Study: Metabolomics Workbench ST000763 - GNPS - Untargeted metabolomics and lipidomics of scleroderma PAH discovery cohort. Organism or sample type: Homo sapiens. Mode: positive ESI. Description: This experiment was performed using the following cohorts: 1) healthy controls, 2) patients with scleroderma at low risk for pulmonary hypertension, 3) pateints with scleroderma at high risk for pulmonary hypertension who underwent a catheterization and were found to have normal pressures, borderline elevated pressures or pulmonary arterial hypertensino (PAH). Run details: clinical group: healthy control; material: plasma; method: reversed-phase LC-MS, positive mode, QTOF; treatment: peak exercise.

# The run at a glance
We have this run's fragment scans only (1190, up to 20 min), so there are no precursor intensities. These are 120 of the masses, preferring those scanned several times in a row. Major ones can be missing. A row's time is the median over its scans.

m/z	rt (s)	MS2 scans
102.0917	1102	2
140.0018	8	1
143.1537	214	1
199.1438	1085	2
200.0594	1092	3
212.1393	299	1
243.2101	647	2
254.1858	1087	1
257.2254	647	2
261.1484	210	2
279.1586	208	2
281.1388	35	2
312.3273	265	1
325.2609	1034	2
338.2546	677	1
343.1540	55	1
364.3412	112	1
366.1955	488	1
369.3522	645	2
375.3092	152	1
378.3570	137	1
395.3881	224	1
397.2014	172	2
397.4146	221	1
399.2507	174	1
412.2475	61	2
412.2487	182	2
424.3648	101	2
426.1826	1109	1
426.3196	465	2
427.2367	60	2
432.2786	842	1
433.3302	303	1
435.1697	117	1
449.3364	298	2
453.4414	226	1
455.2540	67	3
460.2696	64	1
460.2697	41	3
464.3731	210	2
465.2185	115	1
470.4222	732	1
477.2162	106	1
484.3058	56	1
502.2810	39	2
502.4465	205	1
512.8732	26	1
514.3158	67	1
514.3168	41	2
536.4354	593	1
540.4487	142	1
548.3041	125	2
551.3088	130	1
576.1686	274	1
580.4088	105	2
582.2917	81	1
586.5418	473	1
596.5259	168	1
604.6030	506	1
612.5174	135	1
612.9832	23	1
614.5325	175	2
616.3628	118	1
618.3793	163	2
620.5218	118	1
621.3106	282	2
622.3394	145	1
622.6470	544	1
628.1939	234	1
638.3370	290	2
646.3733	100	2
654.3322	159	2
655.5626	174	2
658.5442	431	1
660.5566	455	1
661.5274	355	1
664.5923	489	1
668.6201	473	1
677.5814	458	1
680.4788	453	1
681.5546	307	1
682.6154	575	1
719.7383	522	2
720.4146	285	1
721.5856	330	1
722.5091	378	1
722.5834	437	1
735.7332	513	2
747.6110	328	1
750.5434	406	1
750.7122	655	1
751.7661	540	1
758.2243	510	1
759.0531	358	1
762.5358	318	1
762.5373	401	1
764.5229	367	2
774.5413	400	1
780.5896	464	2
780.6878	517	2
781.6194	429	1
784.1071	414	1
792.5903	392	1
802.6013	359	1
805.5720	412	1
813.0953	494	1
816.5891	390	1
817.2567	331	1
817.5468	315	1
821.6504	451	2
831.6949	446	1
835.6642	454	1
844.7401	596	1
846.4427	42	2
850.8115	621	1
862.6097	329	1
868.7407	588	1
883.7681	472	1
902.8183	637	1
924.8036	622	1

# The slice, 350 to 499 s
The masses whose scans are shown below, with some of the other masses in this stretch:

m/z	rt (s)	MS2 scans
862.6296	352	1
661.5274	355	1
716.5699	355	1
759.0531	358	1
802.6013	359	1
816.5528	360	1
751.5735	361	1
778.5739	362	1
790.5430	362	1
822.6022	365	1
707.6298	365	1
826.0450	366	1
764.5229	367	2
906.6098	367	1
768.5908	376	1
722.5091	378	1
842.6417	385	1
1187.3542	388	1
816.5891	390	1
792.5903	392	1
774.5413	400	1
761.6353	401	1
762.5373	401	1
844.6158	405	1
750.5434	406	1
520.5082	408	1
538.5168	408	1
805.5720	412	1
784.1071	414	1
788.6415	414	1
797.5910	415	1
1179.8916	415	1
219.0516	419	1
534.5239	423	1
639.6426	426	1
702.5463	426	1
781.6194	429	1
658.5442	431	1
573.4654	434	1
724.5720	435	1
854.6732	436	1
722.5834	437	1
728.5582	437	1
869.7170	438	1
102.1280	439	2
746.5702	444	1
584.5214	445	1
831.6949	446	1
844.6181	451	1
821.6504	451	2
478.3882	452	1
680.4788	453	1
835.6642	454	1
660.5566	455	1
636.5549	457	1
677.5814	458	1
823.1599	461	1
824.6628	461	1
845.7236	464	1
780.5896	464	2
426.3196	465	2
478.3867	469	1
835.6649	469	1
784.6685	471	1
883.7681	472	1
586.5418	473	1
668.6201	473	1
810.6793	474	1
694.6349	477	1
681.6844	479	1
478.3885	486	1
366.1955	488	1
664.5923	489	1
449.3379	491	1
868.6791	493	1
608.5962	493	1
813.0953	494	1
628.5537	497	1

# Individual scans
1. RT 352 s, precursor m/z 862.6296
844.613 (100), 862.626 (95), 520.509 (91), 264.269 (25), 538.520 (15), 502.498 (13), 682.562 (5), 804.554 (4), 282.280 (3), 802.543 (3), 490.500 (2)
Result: Neutral losses: C12H20O10 to 538.520. Tentatively the lipid Hex2Cer 34:1;O2 (C46H87NO13, [M+H]+).

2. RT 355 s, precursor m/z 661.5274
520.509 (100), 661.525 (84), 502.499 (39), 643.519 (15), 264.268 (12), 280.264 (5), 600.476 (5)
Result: Neutral losses: H2O to 643.519, C2H8NO4P to 520.509. Likely the lipid PE-Cer 34:1;O2 (C36H73N2O6P, [M+H]+).

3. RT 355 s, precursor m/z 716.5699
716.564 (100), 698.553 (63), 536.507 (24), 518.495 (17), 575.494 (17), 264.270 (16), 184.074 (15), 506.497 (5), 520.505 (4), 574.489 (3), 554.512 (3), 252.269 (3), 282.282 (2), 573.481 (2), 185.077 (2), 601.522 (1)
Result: Ion C40H78NO9+, likely [M+H]+ of C40H77NO9; structure open.

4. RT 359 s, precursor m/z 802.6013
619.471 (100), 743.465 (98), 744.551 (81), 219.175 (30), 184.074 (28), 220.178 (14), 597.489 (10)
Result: Ion formula probably C44H85NO9P+. A better scan would help confirm this.

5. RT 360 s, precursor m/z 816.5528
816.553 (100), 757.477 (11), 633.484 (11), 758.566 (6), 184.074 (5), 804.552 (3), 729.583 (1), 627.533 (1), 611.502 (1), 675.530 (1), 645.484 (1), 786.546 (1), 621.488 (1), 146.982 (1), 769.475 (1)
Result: Neutral losses: C3H9N to 757.477. Ion formula probably C45H80NNaO8P+. A better scan would help confirm this.

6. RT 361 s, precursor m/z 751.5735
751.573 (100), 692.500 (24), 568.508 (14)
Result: Neutral losses: C3H9N to 692.500. [M+Na]+ of SM 36:2;O2, C41H81N2O6P.

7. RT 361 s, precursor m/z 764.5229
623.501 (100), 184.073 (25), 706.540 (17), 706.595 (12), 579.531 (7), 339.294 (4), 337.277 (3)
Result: Neutral losses: C2H8NO4P to 623.501. Ion formula C43H75NO8P+; adduct and structure open.

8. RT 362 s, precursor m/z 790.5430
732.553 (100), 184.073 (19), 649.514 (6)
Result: Ion formula probably C43H78NNaO8P+. A better scan would help confirm this.

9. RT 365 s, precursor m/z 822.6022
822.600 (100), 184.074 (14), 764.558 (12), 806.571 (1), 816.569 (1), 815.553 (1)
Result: The ion is best explained as C47H85NO8P+.

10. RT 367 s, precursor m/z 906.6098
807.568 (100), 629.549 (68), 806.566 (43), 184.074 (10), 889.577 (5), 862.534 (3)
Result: Ion formula C47H89NO13P+; adduct and structure open.

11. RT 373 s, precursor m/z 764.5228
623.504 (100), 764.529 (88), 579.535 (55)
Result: Neutral losses: C2H8NO4P to 623.504. Ion formula C43H75NO8P+; adduct and structure open. Likely class: Glycerophospholipids. A better scan would help confirm this.

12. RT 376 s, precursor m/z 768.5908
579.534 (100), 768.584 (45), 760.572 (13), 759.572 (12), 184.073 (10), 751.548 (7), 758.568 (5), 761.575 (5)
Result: Tentatively the lipid PC O-36:4 (C44H82NO7P, [M+H]+). A better scan would help confirm this.

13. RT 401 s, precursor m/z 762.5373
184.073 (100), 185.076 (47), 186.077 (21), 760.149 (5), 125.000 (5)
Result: Ion C40H77NO10P+, likely [M+H]+ of C40H76NO10P; structure open.

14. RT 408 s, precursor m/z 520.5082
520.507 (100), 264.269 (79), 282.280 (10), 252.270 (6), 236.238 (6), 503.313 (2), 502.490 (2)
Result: Ion formula C34H66NO2+; adduct and structure open.

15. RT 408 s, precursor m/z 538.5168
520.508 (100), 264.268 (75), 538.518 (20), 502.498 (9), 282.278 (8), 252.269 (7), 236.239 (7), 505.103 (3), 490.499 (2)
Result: Cer 18:1;O2/16:0, C34H67NO3, [M+H]+ (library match). Double-bond positions are not determined.

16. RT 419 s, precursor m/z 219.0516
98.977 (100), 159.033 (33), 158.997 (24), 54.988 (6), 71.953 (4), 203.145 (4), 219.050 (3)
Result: Reads as metal adduct ion.

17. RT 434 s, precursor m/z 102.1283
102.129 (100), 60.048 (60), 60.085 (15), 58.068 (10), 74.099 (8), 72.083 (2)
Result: Ion formula probably C6H16N+.

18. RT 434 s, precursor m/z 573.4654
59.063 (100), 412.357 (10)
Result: Ion formula probably C35H66KO3+. Another ion of the same compound would help confirm this.

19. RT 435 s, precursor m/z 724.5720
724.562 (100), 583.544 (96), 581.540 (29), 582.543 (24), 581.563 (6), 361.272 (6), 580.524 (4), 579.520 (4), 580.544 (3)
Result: Candidate ion formulas, none certain: C42H78NO8+ 0.41.

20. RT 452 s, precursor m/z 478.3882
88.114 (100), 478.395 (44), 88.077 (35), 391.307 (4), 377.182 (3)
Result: Ion formula C29H52NO4+; adduct and structure open. A better scan would help confirm this.

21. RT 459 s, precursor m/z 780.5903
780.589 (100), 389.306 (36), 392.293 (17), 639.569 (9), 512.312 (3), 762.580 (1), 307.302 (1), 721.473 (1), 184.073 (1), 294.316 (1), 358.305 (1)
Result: Neutral losses: C2H8NO4P to 639.569. Tentatively the lipid PE O-40:5 (C45H82NO7P, [M+H]+).

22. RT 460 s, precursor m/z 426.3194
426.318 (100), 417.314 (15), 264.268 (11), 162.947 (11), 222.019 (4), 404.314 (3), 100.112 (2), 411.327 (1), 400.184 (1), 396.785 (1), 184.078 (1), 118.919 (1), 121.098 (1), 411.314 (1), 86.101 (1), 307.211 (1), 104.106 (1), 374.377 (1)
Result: Neutral losses: C6H10O5 to 264.268. Low-mass fragments fit 100.112 C6H14N+.

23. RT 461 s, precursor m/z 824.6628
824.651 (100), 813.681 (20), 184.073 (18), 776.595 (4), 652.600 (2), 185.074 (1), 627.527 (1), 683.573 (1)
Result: Ion formula probably C48H91NO7P+.

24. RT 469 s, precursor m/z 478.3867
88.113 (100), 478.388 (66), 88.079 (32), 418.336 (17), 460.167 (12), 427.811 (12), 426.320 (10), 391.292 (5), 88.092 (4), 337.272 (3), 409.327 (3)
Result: Ion formula probably C29H52NO4+. A better scan would help confirm this.

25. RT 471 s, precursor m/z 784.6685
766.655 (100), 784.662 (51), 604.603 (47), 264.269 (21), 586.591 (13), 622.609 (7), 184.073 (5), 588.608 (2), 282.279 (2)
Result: Ion formula C46H90NO8+; adduct and structure open.

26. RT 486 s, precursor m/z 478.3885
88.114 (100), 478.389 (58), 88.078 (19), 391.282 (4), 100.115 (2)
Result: Ion formula probably C29H52NO4+. A better scan would help confirm this. Some main peaks are unassigned, so the spectrum may be mixed.

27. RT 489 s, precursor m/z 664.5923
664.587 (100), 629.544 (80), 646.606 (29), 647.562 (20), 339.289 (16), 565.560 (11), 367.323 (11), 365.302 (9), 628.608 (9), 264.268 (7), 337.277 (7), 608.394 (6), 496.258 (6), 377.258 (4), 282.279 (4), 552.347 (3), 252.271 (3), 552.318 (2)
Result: Neutral losses: NH3 to 647.562. Ion formula C41H78NO5+; adduct and structure open.

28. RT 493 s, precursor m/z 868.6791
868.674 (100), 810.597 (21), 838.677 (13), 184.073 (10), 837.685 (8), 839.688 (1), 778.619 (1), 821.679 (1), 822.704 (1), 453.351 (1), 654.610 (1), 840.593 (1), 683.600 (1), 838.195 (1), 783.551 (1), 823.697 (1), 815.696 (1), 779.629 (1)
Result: Tentatively the lipid PC 40:0 (C48H96NO8P, [M+Na]+).

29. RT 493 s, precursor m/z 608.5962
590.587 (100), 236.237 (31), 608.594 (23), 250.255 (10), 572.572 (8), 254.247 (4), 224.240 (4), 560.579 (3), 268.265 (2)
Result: Ion formula C39H78NO3+; adduct and structure open.

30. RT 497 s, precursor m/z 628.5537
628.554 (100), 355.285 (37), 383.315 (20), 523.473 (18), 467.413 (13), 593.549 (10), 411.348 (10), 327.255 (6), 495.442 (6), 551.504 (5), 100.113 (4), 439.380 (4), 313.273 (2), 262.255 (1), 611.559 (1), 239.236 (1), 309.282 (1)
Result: Ion formula C37H74NO6+; adduct and structure open. Likely class: Glycerolipids.

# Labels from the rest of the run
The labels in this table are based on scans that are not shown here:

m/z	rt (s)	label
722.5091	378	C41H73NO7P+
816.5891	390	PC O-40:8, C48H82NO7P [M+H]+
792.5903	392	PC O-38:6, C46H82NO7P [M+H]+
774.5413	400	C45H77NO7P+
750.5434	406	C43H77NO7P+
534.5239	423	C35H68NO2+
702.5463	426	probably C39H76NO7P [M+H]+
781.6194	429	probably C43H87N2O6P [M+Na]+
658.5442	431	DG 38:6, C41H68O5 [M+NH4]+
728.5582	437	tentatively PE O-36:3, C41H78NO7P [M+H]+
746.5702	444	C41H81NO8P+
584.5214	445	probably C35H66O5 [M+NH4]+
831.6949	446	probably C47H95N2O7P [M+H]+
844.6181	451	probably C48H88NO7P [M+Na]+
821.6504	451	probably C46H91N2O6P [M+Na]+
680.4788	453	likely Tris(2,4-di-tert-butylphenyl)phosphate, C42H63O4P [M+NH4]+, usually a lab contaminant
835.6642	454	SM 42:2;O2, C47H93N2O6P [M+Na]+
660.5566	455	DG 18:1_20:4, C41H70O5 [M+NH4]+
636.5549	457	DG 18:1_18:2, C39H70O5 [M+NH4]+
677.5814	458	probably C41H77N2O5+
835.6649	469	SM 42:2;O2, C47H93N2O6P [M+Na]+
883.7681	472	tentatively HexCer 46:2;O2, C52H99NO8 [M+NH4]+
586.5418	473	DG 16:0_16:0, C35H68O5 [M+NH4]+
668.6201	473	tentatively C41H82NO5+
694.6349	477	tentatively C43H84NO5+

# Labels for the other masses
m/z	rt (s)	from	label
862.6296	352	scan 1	tentatively Hex2Cer 34:1;O2, C46H87NO13 [M+H]+
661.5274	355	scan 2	likely PE-Cer 34:1;O2, C36H73N2O6P [M+H]+
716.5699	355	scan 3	probably C40H77NO9 [M+H]+
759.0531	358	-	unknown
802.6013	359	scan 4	tentatively C44H85NO9P+
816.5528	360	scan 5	tentatively C45H80NNaO8P+
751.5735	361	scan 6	SM 36:2;O2, C41H81N2O6P [M+Na]+
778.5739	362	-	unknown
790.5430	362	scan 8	tentatively C43H78NNaO8P+
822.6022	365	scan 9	C47H85NO8P+
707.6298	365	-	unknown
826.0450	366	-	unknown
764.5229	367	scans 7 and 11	probably C43H75NO8P+
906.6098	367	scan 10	probably C47H89NO13P+
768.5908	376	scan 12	tentatively PC O-36:4, C44H82NO7P [M+H]+
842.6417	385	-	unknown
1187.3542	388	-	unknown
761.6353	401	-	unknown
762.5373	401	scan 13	probably C40H76NO10P [M+H]+
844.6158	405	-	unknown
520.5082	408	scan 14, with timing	probably [M+H-H2O]+ of the molecule that gives 538.5168 (putatively Cer 18:1;O2/16:0)
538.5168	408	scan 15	putatively Cer 18:1;O2/16:0, C34H67NO3 [M+H]+
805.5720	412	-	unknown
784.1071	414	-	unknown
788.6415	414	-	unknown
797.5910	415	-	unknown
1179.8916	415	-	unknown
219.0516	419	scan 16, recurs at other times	probably a metal adduct ion (perhaps background, or a peak's tail)
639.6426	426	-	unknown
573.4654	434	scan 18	tentatively C35H66KO3+
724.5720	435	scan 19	unknown
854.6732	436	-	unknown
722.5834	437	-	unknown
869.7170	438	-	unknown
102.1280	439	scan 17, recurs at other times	tentatively C6H16N+ (perhaps background, or a peak's tail)
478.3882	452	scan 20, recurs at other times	probably C29H52NO4+ (perhaps background, or a peak's tail)
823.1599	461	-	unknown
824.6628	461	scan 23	tentatively C48H91NO7P+
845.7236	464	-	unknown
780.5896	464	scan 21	tentatively PE O-40:5, C45H82NO7P [M+H]+
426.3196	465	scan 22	unknown
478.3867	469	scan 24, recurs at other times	tentatively C29H52NO4+ (perhaps background, or a peak's tail)
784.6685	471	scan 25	C46H90NO8+
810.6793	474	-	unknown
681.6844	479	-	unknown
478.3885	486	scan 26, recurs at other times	tentatively C29H52NO4+ (the spectrum may be mixed) (perhaps background, or a peak's tail)
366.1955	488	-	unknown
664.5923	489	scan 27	probably C41H78NO5+
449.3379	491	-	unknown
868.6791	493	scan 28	tentatively PC 40:0, C48H96NO8P [M+Na]+
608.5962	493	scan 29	C39H78NO3+
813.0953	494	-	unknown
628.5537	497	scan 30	C37H74NO6+

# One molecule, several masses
- At 408 s, 2 masses probably come from one molecule, putatively Cer 18:1;O2/16:0 (C34H67NO3): 538.5168 [M+H]+ and 520.5082 [M+H-H2O]+.